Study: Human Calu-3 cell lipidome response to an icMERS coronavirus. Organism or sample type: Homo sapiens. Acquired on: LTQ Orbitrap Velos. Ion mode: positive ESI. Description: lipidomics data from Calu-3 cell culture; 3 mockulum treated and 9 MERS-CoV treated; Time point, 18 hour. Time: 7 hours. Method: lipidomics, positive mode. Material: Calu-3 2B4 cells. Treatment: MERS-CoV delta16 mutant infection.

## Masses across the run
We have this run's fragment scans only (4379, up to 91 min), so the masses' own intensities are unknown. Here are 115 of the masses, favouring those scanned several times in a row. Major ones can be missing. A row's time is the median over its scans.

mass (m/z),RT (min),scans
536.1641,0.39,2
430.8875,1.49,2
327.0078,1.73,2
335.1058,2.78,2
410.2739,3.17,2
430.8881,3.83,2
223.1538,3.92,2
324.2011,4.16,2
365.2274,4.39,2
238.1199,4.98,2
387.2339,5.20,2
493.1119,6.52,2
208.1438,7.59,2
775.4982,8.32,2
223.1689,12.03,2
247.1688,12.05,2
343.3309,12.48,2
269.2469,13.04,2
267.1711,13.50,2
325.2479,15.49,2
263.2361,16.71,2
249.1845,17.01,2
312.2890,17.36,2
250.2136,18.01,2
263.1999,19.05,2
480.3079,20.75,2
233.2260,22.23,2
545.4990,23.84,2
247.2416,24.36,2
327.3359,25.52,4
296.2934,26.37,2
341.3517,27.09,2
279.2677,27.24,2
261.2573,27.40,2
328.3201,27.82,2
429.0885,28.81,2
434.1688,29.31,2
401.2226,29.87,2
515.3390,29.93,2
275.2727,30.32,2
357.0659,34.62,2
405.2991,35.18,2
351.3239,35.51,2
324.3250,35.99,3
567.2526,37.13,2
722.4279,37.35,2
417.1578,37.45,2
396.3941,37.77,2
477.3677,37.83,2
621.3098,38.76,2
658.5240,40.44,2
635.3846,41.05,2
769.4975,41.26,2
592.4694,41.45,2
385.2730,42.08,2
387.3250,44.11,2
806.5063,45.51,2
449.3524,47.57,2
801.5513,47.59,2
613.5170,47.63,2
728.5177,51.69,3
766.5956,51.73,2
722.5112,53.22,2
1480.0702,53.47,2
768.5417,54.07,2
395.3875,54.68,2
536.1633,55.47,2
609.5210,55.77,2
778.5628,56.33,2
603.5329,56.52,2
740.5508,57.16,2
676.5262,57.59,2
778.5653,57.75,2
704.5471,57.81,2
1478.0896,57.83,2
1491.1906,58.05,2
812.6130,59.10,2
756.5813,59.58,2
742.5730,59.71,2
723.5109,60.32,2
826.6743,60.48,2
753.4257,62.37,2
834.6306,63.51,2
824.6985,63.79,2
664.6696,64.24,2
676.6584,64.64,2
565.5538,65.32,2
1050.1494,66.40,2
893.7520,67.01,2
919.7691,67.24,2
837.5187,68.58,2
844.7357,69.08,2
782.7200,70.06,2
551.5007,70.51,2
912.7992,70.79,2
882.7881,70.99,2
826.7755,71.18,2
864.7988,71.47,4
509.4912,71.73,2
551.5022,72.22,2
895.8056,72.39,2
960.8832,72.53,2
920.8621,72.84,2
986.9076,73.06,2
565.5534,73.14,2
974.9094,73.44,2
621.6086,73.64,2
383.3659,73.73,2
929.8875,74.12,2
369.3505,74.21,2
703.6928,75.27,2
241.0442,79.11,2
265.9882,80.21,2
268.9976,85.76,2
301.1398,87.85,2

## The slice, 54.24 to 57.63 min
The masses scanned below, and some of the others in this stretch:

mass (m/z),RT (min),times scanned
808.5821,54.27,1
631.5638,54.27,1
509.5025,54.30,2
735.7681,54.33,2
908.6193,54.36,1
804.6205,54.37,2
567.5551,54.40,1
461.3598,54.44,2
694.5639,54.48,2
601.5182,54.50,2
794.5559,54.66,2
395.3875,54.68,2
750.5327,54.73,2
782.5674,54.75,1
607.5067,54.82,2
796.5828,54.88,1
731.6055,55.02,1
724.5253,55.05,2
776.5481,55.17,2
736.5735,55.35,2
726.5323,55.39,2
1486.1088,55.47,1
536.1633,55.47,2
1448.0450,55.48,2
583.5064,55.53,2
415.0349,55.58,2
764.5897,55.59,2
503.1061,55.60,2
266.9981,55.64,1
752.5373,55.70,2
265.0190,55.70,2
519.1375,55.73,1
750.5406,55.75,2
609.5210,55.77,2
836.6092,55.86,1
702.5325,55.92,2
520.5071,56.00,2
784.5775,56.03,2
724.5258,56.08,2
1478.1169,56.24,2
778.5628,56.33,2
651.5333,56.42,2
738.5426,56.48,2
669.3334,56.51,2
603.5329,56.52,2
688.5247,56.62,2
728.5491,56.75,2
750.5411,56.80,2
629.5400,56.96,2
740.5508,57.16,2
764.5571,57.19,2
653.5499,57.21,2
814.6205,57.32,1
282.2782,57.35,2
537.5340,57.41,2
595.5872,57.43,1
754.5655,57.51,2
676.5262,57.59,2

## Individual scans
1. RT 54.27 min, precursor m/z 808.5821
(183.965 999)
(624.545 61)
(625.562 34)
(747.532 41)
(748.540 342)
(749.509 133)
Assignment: Tentative composition C46H83NO8P+. This scan alone may not settle the call.

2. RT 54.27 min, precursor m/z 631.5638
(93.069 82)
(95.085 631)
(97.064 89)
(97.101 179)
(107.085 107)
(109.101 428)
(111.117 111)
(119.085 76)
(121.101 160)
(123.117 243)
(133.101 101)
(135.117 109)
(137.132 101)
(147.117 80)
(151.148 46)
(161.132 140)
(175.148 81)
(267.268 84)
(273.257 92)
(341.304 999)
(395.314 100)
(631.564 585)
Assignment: C41H75O4+; most likely C41H76O5 as [M+H-H2O]+. No structure assigned. Class: Glycerolipids.
Peak assignments:
- 631.564 = C41H75O4+ precursor
- 395.314 = C24H43O4+
- 341.304 = C21H41O3+
- 273.257 = C20H33+
- 267.268 = C18H35O+
- 175.148 = C13H19+
- 161.132 = C12H17+
- 151.148 = C11H19+
- 147.117 = C11H15+
- 137.132 = C10H17+
- 135.117 = C10H15+
- 133.101 = C10H13+
- 123.117 = C9H15+
- 121.101 = C9H13+
- 119.085 = C9H11+
- 111.117 = C8H15+
- 109.101 = C8H13+
- 107.085 = C8H11+
- 97.101 = C7H13+
- 97.064 = C6H9O+
- 95.085 = C7H11+
- 93.069 = C7H9+

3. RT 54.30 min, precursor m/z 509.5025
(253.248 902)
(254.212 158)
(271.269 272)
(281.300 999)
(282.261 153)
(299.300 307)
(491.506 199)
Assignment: Ion formula C32H65N2O2+; adduct and structure open. This scan alone may not settle the call. Some main peaks are unassigned, so the spectrum may be mixed.

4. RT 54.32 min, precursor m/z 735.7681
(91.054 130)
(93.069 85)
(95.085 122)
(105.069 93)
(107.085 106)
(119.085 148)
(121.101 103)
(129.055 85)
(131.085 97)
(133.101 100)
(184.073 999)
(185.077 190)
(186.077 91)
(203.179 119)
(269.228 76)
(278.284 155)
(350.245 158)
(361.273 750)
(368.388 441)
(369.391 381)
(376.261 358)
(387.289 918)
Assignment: Low-mass fragments fit 133.101 C10H13+, 131.085 C10H11+, 129.055 C6H9O3+, 121.101 C9H13+, 119.085 C9H11+, 107.085 C8H11+, 105.069 C8H9+, 95.085 C7H11+, 93.069 C7H9+, 91.054 C7H7+. No formula scored well. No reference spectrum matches.

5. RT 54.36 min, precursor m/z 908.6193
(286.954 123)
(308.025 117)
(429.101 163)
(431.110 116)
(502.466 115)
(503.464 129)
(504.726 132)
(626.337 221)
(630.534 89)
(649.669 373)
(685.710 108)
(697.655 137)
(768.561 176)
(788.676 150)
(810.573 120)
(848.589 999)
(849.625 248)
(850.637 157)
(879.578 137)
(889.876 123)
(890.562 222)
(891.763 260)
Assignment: Tentative composition C47H91NO13P+. This scan alone may not settle the call.

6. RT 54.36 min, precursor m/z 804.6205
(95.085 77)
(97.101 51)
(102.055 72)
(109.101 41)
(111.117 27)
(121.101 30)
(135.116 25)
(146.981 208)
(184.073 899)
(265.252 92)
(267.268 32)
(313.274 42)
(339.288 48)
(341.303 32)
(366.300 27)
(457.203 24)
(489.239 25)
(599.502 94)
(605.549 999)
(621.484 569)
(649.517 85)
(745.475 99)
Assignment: Low-mass fragments fit 102.055 C4H8NO2+, 97.101 C7H13+, 95.085 C7H11+. No formula scored well. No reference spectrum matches.

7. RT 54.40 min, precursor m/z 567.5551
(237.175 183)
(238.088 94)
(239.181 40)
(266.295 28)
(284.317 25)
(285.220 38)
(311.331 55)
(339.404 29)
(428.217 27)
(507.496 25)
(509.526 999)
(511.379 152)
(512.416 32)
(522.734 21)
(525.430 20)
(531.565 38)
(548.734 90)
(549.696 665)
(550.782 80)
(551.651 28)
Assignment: Reads as inorganic or metal-containing ion. This scan alone may not settle the call.

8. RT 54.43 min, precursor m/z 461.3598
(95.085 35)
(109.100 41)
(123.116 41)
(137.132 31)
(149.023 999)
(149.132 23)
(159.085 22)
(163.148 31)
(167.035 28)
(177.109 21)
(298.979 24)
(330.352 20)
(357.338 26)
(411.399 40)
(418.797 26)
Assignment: C29H49O4+; most likely C29H48O4 as [M+H]+. No structure assigned. Class: Benzene and substituted derivatives.
Peak assignments:
- 149.023 = C8H5O3+
- 123.116 = C9H15+
- 109.100 = C8H13+
Structure candidates for C29H48O4 [M+H]+, most likely first:
- 0.25 1-O-decyl 2-O-undecyl benzene-1,2-dicarboxylate, CCCCCCCCCCCOC(=O)c1ccccc1C(=O)OCCCCCCCCCC
- 0.04 CCCCCCCCCCCCCCOC(=O)c1ccccc1C(=O)OC(C(C)C)C(C)C
- 0.03 2-O-heptan-2-yl 1-O-tetradecyl benzene-1,2-dicarboxylate, CCCCCCCCCCCCCCOC(=O)c1ccccc1C(=O)OC(C)CCCCC
- 0.03 1-O-decyl 2-O-(9-methyldecyl) benzene-1,2-dicarboxylate, CCCCCCCCCCOC(=O)c1ccccc1C(=O)OCCCCCCCCC(C)C
- 0.65 something else

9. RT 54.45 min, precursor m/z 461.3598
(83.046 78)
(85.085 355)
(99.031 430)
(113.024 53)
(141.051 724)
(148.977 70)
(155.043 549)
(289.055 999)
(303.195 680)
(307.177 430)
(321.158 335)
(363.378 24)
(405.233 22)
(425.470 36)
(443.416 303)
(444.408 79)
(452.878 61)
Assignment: Ion formula C29H49O4+; adduct and structure open. This scan alone may not settle the call. Some main peaks are unassigned, so the spectrum may be mixed.

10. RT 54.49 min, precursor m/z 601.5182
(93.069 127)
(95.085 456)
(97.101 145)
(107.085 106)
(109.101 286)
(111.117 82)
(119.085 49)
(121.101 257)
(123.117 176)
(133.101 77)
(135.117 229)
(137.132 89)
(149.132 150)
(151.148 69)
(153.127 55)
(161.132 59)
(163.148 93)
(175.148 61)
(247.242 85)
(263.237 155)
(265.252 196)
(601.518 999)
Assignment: C39H69O4+; most likely C39H70O5 as [M+H-H2O]+. No structure assigned.
Peak assignments:
- 601.518 = C39H69O4+ precursor
- 265.252 = C18H33O+
- 263.237 = C18H31O+
- 247.242 = C18H31+
- 175.148 = C13H19+
- 163.148 = C12H19+
- 161.132 = C12H17+
- 153.127 = C10H17O+
- 151.148 = C11H19+
- 149.132 = C11H17+
- 137.132 = C10H17+
- 135.117 = C10H15+
- 133.101 = C10H13+
- 123.117 = C9H15+
- 121.101 = C9H13+
- 119.085 = C9H11+
- 111.117 = C8H15+
- 109.101 = C8H13+
- 107.085 = C8H11+
- 97.101 = C7H13+
- 95.085 = C7H11+
- 93.069 = C7H9+

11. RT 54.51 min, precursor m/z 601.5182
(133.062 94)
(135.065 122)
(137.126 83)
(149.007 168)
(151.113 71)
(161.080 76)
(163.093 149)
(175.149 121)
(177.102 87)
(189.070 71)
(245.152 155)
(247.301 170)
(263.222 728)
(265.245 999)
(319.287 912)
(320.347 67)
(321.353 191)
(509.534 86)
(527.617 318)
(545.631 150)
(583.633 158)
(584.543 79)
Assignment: Tentative composition C39H69O4+. This scan alone may not settle the call.

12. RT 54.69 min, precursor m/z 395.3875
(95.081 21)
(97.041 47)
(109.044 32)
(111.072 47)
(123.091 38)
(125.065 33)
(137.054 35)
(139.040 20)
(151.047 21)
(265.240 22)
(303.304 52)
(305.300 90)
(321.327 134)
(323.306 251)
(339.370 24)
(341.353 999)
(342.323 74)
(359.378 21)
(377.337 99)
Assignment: Tentative composition C26H51O2+. This scan alone may not settle the call.

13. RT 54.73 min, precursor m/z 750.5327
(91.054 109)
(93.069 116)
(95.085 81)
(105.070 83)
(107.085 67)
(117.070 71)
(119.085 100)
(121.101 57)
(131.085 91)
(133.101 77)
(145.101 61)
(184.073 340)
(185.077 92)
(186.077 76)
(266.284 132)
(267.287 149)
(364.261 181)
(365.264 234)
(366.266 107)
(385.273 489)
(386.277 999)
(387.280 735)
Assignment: Low-mass fragments fit 145.101 C11H13+, 133.101 C10H13+, 131.085 C10H11+, 121.101 C9H13+, 119.085 C9H11+, 117.070 C9H9+, 107.085 C8H11+, 105.070 C8H9+, 95.085 C7H11+, 93.069 C7H9+, 91.054 C7H7+. No formula scored well. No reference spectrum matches.

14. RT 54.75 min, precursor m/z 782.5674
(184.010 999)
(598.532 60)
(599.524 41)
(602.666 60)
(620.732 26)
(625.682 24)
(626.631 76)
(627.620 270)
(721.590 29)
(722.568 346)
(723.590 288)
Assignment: Tentative composition C44H81NO8P+.

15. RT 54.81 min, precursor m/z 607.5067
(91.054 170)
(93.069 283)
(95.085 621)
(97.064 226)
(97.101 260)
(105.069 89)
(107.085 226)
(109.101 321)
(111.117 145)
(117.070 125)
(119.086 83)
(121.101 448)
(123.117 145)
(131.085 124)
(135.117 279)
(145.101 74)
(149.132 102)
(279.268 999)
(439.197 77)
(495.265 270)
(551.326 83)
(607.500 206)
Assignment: Tentative composition C41H67O3+.
Peak assignments:
- 279.268 = C19H35O+
- 149.132 = C11H17+
- 145.101 = C11H13+
- 135.117 = C10H15+
- 131.085 = C10H11+
- 123.117 = C9H15+
- 121.101 = C9H13+
- 119.086 = C9H11+
- 117.070 = C9H9+
- 111.117 = C8H15+
- 109.101 = C8H13+
- 107.085 = C8H11+
- 105.069 = C8H9+
- 97.101 = C7H13+
- 97.064 = C6H9O+
- 95.085 = C7H11+
- 93.069 = C7H9+
- 91.054 = C7H7+

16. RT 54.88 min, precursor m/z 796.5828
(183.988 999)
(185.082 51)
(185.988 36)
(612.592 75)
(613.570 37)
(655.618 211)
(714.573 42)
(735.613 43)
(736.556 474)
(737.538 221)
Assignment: Tentative composition C45H83NO8P+. This scan alone may not settle the call.

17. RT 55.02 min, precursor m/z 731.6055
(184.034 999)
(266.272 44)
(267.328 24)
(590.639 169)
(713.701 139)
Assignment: Tentative composition C41H84N2O6P+. This scan alone may not settle the call. Some main peaks are unassigned, so the spectrum may be mixed.

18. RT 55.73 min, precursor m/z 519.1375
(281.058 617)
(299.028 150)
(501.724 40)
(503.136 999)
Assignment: Reads as siloxane background ion. This scan alone may not settle the call.

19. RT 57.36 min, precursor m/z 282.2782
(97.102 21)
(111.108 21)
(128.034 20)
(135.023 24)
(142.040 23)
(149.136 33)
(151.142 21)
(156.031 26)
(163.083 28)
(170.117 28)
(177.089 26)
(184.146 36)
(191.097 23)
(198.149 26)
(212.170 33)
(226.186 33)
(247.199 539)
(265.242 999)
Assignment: Ion formula C18H36NO+; adduct and structure open. This scan alone may not settle the call.

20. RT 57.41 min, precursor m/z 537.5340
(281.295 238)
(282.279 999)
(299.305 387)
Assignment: [M+H]+ of C34H68N2O2; probably N-[2-(hexadecanoylamino)ethyl]hexadecanamide, CCCCCCCCCCCCCCCC(=O)NCCNC(=O)CCCCCCCCCCCCCCC or a near isomer. Class: Fatty Acyls.
Peak assignments:
- 299.305 = C18H39N2O+
- 282.279 = C18H36NO+
- 281.295 = C18H37N2+

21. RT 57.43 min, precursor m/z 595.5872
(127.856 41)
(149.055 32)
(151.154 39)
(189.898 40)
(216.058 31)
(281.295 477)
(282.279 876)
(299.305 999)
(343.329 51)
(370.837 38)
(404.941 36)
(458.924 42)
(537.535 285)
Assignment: Formula candidates: C36H75N4O2+, score 0.25. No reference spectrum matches.

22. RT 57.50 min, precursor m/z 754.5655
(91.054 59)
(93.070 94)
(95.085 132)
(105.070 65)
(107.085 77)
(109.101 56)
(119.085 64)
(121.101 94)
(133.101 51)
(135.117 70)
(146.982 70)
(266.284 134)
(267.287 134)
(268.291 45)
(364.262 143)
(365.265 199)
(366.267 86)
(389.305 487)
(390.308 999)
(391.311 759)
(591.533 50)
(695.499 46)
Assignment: Low-mass fragments fit 135.117 C10H15+, 133.101 C10H13+, 121.101 C9H13+, 119.085 C9H11+, 109.101 C8H13+, 107.085 C8H11+, 105.070 C8H9+, 95.085 C7H11+, 93.070 C7H9+, 91.054 C7H7+. No formula scored well. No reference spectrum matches.

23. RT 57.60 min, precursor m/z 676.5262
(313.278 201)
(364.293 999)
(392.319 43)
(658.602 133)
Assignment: Ion formula C37H75NO7P+; adduct and structure open. This scan alone may not settle the call. Some main peaks are unassigned, so the spectrum may be mixed.

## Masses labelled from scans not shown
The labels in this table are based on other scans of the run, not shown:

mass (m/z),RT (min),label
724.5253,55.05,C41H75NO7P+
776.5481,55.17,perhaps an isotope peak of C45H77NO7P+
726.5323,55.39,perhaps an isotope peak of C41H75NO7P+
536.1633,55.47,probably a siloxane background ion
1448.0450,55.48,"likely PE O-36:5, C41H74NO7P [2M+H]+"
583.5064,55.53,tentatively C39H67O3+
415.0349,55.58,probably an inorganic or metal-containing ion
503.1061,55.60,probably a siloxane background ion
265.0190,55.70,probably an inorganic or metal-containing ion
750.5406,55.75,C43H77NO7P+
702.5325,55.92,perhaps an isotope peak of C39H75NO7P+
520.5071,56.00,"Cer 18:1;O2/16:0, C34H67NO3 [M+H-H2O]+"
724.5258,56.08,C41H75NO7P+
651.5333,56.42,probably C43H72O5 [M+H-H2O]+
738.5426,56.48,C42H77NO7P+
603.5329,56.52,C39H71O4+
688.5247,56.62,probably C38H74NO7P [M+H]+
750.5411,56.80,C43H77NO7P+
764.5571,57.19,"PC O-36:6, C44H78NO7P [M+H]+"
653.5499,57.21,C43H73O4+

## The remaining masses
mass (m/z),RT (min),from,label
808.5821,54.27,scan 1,tentatively C46H83NO8P+
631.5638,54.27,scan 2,probably C41H76O5 [M+H-H2O]+
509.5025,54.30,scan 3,probably C32H65N2O2+ (the spectrum may be mixed)
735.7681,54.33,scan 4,not assigned
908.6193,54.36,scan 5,tentatively C47H91NO13P+
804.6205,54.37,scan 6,not assigned
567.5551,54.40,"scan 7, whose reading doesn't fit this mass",not assigned
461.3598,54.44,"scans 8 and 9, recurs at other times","probably C29H48O4 [M+H]+ (perhaps background, or a peak's tail)"
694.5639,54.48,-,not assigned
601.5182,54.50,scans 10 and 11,probably C39H70O5 [M+H-H2O]+
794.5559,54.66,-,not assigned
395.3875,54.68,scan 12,tentatively C26H51O2+
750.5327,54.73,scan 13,not assigned
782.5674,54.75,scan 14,tentatively C44H81NO8P+
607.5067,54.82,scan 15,tentatively C41H67O3+
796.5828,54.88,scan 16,tentatively C45H83NO8P+
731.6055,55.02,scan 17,tentatively C41H84N2O6P+ (the spectrum may be mixed)
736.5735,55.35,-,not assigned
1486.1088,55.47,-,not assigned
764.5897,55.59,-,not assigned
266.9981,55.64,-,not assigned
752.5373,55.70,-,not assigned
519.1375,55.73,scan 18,probably a siloxane background ion
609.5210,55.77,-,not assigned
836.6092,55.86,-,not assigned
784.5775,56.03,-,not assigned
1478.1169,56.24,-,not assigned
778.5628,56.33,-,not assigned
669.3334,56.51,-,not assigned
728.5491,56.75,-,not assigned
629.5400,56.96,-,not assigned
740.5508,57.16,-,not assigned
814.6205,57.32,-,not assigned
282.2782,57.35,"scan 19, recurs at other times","probably C18H36NO+ (perhaps background, or a peak's tail)"
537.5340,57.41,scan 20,"likely N-[2-(hexadecanoylamino)ethyl]hexadecanamide or an isomer, C34H68N2O2 [M+H]+, usually a lab contaminant"
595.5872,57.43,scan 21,not assigned
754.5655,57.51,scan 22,not assigned
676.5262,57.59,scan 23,probably C37H75NO7P+ (the spectrum may be mixed)